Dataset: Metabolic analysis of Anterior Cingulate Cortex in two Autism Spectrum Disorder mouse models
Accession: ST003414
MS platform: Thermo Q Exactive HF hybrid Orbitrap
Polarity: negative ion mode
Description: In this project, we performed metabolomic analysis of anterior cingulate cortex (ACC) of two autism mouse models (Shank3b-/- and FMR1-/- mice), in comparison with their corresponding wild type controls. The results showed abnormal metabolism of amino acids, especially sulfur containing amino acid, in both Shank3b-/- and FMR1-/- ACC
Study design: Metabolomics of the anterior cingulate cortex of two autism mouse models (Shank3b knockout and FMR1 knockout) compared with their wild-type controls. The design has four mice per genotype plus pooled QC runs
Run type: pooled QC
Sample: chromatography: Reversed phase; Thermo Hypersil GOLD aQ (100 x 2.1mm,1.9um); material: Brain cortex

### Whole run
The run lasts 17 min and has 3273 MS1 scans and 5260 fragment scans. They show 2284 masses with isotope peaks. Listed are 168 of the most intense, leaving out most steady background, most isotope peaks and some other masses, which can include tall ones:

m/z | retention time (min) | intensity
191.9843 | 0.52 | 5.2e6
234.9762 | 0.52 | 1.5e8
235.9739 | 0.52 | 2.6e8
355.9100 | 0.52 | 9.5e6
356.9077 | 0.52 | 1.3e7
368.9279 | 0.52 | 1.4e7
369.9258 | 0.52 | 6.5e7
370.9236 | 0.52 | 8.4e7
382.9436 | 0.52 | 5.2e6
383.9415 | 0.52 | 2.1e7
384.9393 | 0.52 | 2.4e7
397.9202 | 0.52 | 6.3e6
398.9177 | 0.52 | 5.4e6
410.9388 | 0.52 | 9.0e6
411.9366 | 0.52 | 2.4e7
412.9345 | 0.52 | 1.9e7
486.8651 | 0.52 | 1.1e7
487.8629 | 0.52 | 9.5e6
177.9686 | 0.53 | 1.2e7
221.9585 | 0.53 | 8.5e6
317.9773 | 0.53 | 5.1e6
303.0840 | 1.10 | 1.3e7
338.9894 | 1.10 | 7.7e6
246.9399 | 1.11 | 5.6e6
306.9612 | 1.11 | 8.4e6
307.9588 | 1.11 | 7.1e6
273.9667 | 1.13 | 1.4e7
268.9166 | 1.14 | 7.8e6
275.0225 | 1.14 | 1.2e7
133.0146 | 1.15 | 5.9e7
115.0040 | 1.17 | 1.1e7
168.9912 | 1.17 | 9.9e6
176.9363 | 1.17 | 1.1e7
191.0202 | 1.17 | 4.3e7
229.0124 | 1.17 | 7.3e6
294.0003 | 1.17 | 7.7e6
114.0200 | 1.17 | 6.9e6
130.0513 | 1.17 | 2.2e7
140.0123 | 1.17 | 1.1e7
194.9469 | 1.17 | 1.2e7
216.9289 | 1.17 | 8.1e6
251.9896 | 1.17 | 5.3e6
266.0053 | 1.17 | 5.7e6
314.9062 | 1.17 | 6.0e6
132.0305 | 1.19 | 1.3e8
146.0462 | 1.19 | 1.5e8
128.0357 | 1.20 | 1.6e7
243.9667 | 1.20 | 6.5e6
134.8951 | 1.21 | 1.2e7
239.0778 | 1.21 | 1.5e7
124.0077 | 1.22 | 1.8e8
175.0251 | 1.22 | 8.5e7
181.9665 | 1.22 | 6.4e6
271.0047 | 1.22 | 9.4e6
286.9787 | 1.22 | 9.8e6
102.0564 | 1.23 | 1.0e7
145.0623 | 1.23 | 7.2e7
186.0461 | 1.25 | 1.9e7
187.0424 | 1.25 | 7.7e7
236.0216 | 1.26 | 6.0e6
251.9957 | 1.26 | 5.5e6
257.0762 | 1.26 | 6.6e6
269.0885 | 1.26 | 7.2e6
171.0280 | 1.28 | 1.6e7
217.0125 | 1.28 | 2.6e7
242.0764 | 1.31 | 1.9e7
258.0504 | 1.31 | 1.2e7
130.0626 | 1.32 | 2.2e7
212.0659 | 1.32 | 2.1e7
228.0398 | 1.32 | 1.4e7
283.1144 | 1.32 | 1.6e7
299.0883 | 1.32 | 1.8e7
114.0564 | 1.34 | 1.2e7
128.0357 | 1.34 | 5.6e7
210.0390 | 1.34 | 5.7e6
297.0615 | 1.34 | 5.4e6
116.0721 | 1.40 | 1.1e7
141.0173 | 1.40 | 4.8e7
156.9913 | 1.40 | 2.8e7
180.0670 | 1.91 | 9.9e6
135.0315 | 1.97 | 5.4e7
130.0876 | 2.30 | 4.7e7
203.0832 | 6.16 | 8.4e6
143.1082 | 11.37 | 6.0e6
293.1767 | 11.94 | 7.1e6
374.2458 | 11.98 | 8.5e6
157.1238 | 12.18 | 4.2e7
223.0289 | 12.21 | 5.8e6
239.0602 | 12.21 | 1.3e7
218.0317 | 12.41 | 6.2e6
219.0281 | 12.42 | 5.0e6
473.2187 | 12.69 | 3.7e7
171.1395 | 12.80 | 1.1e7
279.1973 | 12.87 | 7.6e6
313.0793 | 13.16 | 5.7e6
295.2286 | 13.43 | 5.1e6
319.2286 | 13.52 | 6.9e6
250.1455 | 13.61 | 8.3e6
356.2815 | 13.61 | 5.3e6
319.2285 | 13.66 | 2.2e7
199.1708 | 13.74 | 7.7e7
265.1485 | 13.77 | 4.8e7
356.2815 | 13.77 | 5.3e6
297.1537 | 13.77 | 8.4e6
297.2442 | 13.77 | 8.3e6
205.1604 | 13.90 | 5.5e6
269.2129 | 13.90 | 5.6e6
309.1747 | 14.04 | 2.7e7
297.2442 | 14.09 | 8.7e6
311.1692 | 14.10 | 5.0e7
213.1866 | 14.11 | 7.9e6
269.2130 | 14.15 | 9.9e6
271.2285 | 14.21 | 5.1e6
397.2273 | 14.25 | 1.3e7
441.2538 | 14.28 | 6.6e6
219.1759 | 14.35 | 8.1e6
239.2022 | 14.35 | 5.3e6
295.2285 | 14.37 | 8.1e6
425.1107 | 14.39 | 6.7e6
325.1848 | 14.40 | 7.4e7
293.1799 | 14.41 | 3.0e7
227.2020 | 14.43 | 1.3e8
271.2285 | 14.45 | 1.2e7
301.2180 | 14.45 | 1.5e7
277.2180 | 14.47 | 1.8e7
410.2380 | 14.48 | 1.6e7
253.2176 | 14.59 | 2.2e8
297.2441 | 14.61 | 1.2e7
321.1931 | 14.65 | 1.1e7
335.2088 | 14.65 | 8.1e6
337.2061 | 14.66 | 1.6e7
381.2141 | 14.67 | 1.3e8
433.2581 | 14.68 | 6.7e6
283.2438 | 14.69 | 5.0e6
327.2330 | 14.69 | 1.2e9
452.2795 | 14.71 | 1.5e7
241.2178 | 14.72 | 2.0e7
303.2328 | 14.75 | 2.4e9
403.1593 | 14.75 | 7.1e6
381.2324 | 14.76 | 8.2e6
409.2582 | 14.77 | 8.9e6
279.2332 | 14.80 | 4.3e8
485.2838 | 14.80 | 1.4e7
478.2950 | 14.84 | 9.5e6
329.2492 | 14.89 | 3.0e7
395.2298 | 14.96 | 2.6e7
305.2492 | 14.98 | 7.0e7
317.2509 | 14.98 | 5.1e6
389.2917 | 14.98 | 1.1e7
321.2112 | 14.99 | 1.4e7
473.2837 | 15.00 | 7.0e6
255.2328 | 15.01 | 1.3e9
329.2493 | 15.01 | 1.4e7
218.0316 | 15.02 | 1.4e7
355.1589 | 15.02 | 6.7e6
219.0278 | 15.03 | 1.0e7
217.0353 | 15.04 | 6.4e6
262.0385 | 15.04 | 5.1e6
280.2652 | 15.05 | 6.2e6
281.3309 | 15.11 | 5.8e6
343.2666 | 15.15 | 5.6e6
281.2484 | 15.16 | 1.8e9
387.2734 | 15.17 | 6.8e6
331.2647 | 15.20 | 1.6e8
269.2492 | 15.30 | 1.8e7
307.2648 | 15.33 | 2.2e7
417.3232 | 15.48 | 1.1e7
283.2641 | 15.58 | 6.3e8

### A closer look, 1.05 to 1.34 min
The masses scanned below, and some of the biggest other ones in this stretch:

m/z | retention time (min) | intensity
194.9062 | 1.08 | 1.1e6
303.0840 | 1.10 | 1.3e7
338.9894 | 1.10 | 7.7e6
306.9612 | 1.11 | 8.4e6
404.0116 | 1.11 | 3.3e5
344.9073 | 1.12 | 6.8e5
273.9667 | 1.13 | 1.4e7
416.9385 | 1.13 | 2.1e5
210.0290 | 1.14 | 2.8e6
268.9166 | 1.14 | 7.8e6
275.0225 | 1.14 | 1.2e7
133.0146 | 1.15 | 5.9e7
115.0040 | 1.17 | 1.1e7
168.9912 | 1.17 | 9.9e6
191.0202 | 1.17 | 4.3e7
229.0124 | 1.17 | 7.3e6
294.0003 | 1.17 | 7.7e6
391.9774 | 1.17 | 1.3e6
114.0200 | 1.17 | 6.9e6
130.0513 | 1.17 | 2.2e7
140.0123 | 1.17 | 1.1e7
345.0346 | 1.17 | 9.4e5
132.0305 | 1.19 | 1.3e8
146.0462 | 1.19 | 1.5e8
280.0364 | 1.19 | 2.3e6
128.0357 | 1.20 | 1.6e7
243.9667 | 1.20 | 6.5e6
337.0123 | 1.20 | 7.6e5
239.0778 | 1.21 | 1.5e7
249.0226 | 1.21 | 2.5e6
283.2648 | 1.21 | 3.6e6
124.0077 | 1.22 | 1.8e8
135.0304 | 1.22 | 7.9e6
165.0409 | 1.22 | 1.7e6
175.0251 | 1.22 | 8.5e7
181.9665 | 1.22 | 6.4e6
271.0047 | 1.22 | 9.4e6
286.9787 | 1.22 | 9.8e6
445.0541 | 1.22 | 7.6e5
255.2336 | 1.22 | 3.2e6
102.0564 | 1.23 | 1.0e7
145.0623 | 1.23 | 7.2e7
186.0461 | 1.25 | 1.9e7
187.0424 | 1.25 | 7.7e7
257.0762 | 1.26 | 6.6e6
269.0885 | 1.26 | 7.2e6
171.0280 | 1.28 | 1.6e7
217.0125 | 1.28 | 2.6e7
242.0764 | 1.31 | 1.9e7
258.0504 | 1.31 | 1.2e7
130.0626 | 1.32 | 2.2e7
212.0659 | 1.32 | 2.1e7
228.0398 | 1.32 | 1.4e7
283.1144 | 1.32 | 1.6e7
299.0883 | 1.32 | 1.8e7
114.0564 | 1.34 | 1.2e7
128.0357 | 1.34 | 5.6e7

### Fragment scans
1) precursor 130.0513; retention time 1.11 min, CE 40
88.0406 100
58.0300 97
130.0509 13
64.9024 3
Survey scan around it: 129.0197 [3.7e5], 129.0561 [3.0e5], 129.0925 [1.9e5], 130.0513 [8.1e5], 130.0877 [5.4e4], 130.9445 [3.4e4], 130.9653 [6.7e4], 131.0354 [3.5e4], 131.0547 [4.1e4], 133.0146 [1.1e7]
Assigned ions: 88.0406 C3H6NO2-, 58.0300 C2H4NO-. C5H8NO3-; most likely C5H9NO3 as [M-H]-. No structure assigned.
Possible structures for C5H9NO3 [M-H]- (probability):
N-Acetyl-beta-alanine, CC(=O)NCCC(=O)O (0.41)
2-(1-hydroxyethenylamino)propanoic acid, C=C(O)NC(C)C(=O)O (0.14)
N-acetylalanine, CC(=O)NC(C)C(=O)O (0.10)
none of these (0.35)

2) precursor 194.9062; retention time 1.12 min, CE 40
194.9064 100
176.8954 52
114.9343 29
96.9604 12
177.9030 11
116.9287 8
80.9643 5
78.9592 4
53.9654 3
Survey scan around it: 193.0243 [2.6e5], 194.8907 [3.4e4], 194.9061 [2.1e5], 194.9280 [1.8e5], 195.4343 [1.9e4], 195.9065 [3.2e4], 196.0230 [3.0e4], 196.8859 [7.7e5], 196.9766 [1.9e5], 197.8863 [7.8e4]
Reads as inorganic or metal-containing ion. The spectrum may be mixed.

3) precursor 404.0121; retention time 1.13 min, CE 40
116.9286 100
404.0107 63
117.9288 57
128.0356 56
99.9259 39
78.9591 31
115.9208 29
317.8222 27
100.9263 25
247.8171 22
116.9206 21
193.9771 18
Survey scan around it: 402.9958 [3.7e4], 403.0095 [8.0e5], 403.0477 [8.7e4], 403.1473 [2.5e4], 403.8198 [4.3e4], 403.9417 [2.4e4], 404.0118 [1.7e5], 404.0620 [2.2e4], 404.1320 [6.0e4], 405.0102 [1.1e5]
Reads as inorganic or metal-containing ion.

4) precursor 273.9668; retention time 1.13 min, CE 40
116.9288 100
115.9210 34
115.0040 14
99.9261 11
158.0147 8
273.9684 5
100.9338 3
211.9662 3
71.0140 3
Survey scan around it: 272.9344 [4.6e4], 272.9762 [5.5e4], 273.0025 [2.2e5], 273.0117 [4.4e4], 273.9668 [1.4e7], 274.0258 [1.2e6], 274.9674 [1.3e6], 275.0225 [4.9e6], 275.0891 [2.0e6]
Reads as inorganic or metal-containing ion.

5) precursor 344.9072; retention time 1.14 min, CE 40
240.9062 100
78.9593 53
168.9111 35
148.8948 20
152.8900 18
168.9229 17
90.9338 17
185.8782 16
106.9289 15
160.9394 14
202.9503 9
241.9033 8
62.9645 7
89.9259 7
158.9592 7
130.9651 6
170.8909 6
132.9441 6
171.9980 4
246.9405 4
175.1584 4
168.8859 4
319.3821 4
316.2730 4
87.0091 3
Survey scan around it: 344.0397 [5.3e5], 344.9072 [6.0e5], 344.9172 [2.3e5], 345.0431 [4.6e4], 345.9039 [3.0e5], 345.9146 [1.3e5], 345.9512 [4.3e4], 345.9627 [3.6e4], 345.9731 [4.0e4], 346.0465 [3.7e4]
Reads as inorganic or metal-containing ion.

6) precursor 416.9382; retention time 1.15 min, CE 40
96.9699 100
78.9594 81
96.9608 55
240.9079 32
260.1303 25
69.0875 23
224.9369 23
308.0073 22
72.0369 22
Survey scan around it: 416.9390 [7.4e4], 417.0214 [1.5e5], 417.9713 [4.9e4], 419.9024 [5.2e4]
Reads as inorganic or metal-containing ion. The spectrum may be mixed.

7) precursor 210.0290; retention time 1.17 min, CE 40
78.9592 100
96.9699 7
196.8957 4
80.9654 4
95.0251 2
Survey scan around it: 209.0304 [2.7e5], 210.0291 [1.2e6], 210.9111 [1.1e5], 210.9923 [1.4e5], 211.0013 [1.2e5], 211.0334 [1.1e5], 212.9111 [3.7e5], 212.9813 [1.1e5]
Peaks explained: 96.9699 H2O4P-, 78.9592 O3P-. [M-H]- of C4H10N3O5P, probably Phosphocreatine, CN(CC(=O)O)C(=N)NP(=O)(O)O.
Possible structures for C4H10N3O5P [M-H]- (probability):
Phosphocreatine, CN(CC(=O)O)C(=N)NP(=O)(O)O (0.86)
none of these (0.14)

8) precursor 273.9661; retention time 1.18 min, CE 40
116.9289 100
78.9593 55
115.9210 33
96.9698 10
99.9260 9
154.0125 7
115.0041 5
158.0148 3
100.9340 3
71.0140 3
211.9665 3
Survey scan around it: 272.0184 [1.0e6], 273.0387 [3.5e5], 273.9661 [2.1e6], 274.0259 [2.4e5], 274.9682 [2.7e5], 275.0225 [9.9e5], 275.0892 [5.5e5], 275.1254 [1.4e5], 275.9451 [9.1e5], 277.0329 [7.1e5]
Reads as inorganic or metal-containing ion.

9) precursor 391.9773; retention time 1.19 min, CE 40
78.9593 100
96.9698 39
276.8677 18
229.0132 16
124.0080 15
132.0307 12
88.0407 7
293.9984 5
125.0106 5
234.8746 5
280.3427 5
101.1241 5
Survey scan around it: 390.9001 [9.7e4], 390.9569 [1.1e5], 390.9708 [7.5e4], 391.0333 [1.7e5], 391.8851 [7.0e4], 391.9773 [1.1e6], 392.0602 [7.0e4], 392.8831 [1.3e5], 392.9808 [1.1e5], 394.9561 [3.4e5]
Reads as inorganic or metal-containing ion.

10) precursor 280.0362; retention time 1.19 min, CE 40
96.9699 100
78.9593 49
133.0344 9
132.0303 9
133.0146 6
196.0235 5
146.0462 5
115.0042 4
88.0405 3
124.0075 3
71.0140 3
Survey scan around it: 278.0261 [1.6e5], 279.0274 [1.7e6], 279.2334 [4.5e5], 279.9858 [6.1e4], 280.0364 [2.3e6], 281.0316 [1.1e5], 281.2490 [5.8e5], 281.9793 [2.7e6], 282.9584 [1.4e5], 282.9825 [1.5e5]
Candidate ion formulas, none certain: C5H16NO8P2-, score 0.86. Under C5H16NO8P2-: fragments: 132.0303 C4H6NO4-, 96.9699 H2O4P-, 78.9593 O3P-.

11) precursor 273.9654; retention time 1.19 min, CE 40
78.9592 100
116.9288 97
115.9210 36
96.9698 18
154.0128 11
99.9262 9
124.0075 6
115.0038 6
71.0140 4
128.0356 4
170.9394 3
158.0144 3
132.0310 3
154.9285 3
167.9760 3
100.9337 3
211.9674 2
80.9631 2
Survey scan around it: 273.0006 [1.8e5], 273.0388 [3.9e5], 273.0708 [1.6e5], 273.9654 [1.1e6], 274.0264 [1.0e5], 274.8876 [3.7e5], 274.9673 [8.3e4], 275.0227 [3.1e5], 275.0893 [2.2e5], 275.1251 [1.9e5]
Reads as inorganic or metal-containing ion.

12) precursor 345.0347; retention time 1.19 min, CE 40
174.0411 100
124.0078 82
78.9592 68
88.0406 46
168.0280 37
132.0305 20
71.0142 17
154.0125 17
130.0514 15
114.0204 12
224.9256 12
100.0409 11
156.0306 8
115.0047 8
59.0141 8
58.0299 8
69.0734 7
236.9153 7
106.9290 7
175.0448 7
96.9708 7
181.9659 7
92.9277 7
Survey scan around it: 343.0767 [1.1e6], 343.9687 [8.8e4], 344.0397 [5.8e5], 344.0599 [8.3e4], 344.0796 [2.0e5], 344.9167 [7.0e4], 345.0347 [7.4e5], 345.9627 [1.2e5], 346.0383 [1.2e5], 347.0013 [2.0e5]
Unknown.

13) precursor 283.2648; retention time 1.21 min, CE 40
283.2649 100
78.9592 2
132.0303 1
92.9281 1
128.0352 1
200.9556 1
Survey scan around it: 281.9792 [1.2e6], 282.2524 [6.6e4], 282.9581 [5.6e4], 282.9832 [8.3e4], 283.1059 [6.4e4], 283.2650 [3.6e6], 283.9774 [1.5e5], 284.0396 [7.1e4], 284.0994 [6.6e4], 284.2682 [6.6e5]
Composition C18H35O2-; not identified further.

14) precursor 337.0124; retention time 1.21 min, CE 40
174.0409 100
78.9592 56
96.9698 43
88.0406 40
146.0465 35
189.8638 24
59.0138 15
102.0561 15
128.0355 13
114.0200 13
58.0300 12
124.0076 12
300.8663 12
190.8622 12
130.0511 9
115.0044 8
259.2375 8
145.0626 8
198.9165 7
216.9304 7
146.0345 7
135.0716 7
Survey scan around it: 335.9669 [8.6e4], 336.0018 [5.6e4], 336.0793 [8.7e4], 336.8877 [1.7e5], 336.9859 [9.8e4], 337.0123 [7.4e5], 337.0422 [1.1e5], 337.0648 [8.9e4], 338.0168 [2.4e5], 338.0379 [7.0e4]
Not annotated.

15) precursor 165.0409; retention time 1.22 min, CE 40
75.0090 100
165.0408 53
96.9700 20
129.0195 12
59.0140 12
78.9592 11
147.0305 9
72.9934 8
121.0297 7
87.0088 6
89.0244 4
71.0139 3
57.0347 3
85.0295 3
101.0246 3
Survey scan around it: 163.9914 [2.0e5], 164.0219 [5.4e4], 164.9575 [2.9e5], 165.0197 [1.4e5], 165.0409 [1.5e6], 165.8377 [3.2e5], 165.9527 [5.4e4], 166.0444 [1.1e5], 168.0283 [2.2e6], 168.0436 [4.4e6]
Assigned ions: 147.0305 C5H7O5-, 129.0195 C5H5O4-, 87.0088 C3H3O3-, 75.0090 C2H3O3-, 72.9934 C2HO3-, 59.0140 C2H3O2-. [M-H]- of C5H10O6, probably Xylonic acid, O=C(O)C(O)C(O)C(O)CO.
Possible structures for C5H10O6 [M-H]- (probability):
Xylonic acid, O=C(O)C(O)C(O)C(O)CO (0.77)
none of these (0.23)

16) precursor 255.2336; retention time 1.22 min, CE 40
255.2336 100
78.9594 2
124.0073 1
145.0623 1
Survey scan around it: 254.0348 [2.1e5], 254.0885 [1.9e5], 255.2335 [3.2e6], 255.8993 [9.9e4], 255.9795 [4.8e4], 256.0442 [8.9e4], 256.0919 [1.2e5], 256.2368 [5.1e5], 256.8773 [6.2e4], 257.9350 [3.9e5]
Composition C16H31O2-; not identified further.

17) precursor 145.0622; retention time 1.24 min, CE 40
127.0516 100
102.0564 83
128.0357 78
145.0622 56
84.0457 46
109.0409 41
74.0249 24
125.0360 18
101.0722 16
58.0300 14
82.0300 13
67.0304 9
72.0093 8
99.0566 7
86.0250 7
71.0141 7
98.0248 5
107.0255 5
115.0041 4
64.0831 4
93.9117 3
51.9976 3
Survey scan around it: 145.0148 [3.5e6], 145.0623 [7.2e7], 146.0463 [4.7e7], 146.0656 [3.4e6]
Neutral losses: H3N (ammonia) to 128.0357, H2O (water) to 127.0516, CHNO (isocyanic acid) to 102.0564. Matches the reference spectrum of Glutamine. Formula C5H10N2O3, ion [M-H]-, structure NC(=O)CCC(N)C(=O)O.

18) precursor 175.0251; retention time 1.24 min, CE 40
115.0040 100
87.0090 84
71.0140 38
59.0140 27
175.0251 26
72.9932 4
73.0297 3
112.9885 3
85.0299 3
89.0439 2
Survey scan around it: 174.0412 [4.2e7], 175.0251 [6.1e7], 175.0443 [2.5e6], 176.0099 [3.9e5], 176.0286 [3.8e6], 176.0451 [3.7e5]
Marker ions: 59.0140 acetate or sugar cross-ring ion. Putatively Ascorbic acid (C6H8O6, [M-H]-): O=C1OC(C(O)CO)C(O)=C1O Ambiguous: OCC(O)c1oc(O)c(O)c1O fits too.

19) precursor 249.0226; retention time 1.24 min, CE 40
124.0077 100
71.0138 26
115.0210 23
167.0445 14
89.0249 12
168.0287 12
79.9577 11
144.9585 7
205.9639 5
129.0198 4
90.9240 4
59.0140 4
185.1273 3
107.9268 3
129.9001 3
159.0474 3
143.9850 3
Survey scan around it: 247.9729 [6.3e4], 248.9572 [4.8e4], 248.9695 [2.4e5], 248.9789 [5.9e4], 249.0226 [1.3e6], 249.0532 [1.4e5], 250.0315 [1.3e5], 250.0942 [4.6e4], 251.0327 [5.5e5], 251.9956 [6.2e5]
Peaks explained: 124.0077 C2H6NO3S-, 89.0249 C3H5O3-, 71.0138 C3H3O2-. Composition C4H13N2O6S2-; not identified further.

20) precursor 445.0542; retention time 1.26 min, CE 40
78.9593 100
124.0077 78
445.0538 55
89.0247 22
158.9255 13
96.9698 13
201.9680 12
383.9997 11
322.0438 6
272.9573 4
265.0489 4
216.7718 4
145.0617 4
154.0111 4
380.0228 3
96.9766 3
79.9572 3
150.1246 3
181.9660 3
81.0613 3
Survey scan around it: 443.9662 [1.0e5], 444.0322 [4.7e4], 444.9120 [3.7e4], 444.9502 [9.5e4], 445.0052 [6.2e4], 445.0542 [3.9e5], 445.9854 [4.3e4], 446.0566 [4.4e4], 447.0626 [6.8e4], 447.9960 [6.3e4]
Diagnostic: 96.9698 dihydrogen phosphate, 78.9593 metaphosphate. [M-H]- of C11H20N4O11P2. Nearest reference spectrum Cdp-ethanolamine, NCCOP(=O)(O)OP(=O)(O)OCC1OC(n2ccc(N)nc2=O)C(O)C1O; the fit is partial, so an isomer is as likely.

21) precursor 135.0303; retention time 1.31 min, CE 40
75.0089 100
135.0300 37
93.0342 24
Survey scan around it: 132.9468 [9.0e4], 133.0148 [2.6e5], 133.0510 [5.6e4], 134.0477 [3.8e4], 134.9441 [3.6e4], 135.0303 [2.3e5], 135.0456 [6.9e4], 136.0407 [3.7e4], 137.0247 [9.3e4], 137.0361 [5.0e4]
Composition C4H7O5-; not identified further. This scan alone may not settle the call.

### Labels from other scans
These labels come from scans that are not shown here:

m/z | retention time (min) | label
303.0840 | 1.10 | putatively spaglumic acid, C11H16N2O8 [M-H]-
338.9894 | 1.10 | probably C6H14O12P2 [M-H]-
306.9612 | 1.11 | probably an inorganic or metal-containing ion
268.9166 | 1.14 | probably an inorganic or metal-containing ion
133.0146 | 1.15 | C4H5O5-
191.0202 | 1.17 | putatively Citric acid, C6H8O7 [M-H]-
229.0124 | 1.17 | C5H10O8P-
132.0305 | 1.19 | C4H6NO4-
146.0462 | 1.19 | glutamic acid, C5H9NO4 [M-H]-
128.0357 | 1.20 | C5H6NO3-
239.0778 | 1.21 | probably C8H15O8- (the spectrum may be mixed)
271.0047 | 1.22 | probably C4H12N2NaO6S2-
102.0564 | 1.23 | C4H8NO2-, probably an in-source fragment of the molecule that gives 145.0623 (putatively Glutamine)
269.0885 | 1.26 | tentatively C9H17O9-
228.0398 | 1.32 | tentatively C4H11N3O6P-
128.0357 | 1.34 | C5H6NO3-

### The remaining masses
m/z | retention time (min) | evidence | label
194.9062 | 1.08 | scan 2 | probably an inorganic or metal-containing ion
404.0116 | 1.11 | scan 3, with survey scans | probably an isotope peak of 403.0096
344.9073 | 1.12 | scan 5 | probably an inorganic or metal-containing ion
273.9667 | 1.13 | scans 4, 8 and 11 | probably an inorganic or metal-containing ion
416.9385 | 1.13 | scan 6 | probably an inorganic or metal-containing ion
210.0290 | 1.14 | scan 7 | likely Phosphocreatine, C4H10N3O5P [M-H]-
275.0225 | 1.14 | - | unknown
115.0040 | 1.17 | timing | probably [M-H-H2O]- of the molecule that gives 133.0146 (C4H6O5)
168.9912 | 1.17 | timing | probably [M+Cl]- of the molecule that gives 133.0146 (C4H6O5)
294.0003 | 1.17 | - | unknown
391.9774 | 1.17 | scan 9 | probably an inorganic or metal-containing ion
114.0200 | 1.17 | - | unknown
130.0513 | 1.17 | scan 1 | probably C5H9NO3 [M-H]-
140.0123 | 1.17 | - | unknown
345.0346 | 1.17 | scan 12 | unknown
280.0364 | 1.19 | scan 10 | unknown
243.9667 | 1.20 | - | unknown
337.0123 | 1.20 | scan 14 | unknown
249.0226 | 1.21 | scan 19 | C4H13N2O6S2-
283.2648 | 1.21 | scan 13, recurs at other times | probably C18H35O2- (perhaps background, or a peak's tail)
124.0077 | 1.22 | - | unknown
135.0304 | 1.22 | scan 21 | probably C4H7O5-
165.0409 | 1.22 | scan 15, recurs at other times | likely Xylonic acid, C5H10O6 [M-H]- (perhaps background, or a peak's tail)
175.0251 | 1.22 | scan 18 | putatively Ascorbic acid or an isomer, C6H8O6 [M-H]-
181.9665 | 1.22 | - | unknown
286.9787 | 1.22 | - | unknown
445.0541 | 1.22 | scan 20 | tentatively Cdp-ethanolamine or an isomer, C11H20N4O11P2 [M-H]-
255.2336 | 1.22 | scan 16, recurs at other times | probably C16H31O2- (perhaps background, or a peak's tail)
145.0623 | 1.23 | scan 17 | putatively Glutamine, C5H10N2O3 [M-H]-
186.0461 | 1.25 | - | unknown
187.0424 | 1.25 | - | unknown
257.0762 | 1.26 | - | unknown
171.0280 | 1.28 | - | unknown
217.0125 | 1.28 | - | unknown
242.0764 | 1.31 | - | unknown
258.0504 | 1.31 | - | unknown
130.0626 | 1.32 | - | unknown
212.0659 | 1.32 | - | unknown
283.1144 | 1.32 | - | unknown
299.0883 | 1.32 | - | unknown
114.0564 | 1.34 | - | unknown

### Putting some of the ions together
- At 1.15 min, 3 masses probably come from one molecule, C4H6O5: 133.0146 [M-H]-, 168.9912 [M+Cl]- and 115.0040 [M-H-H2O]-.
- At 1.23 min, 2 masses probably come from one molecule, putatively Glutamine (C5H10N2O3): 145.0623 [M-H]- and 102.0564 fragment.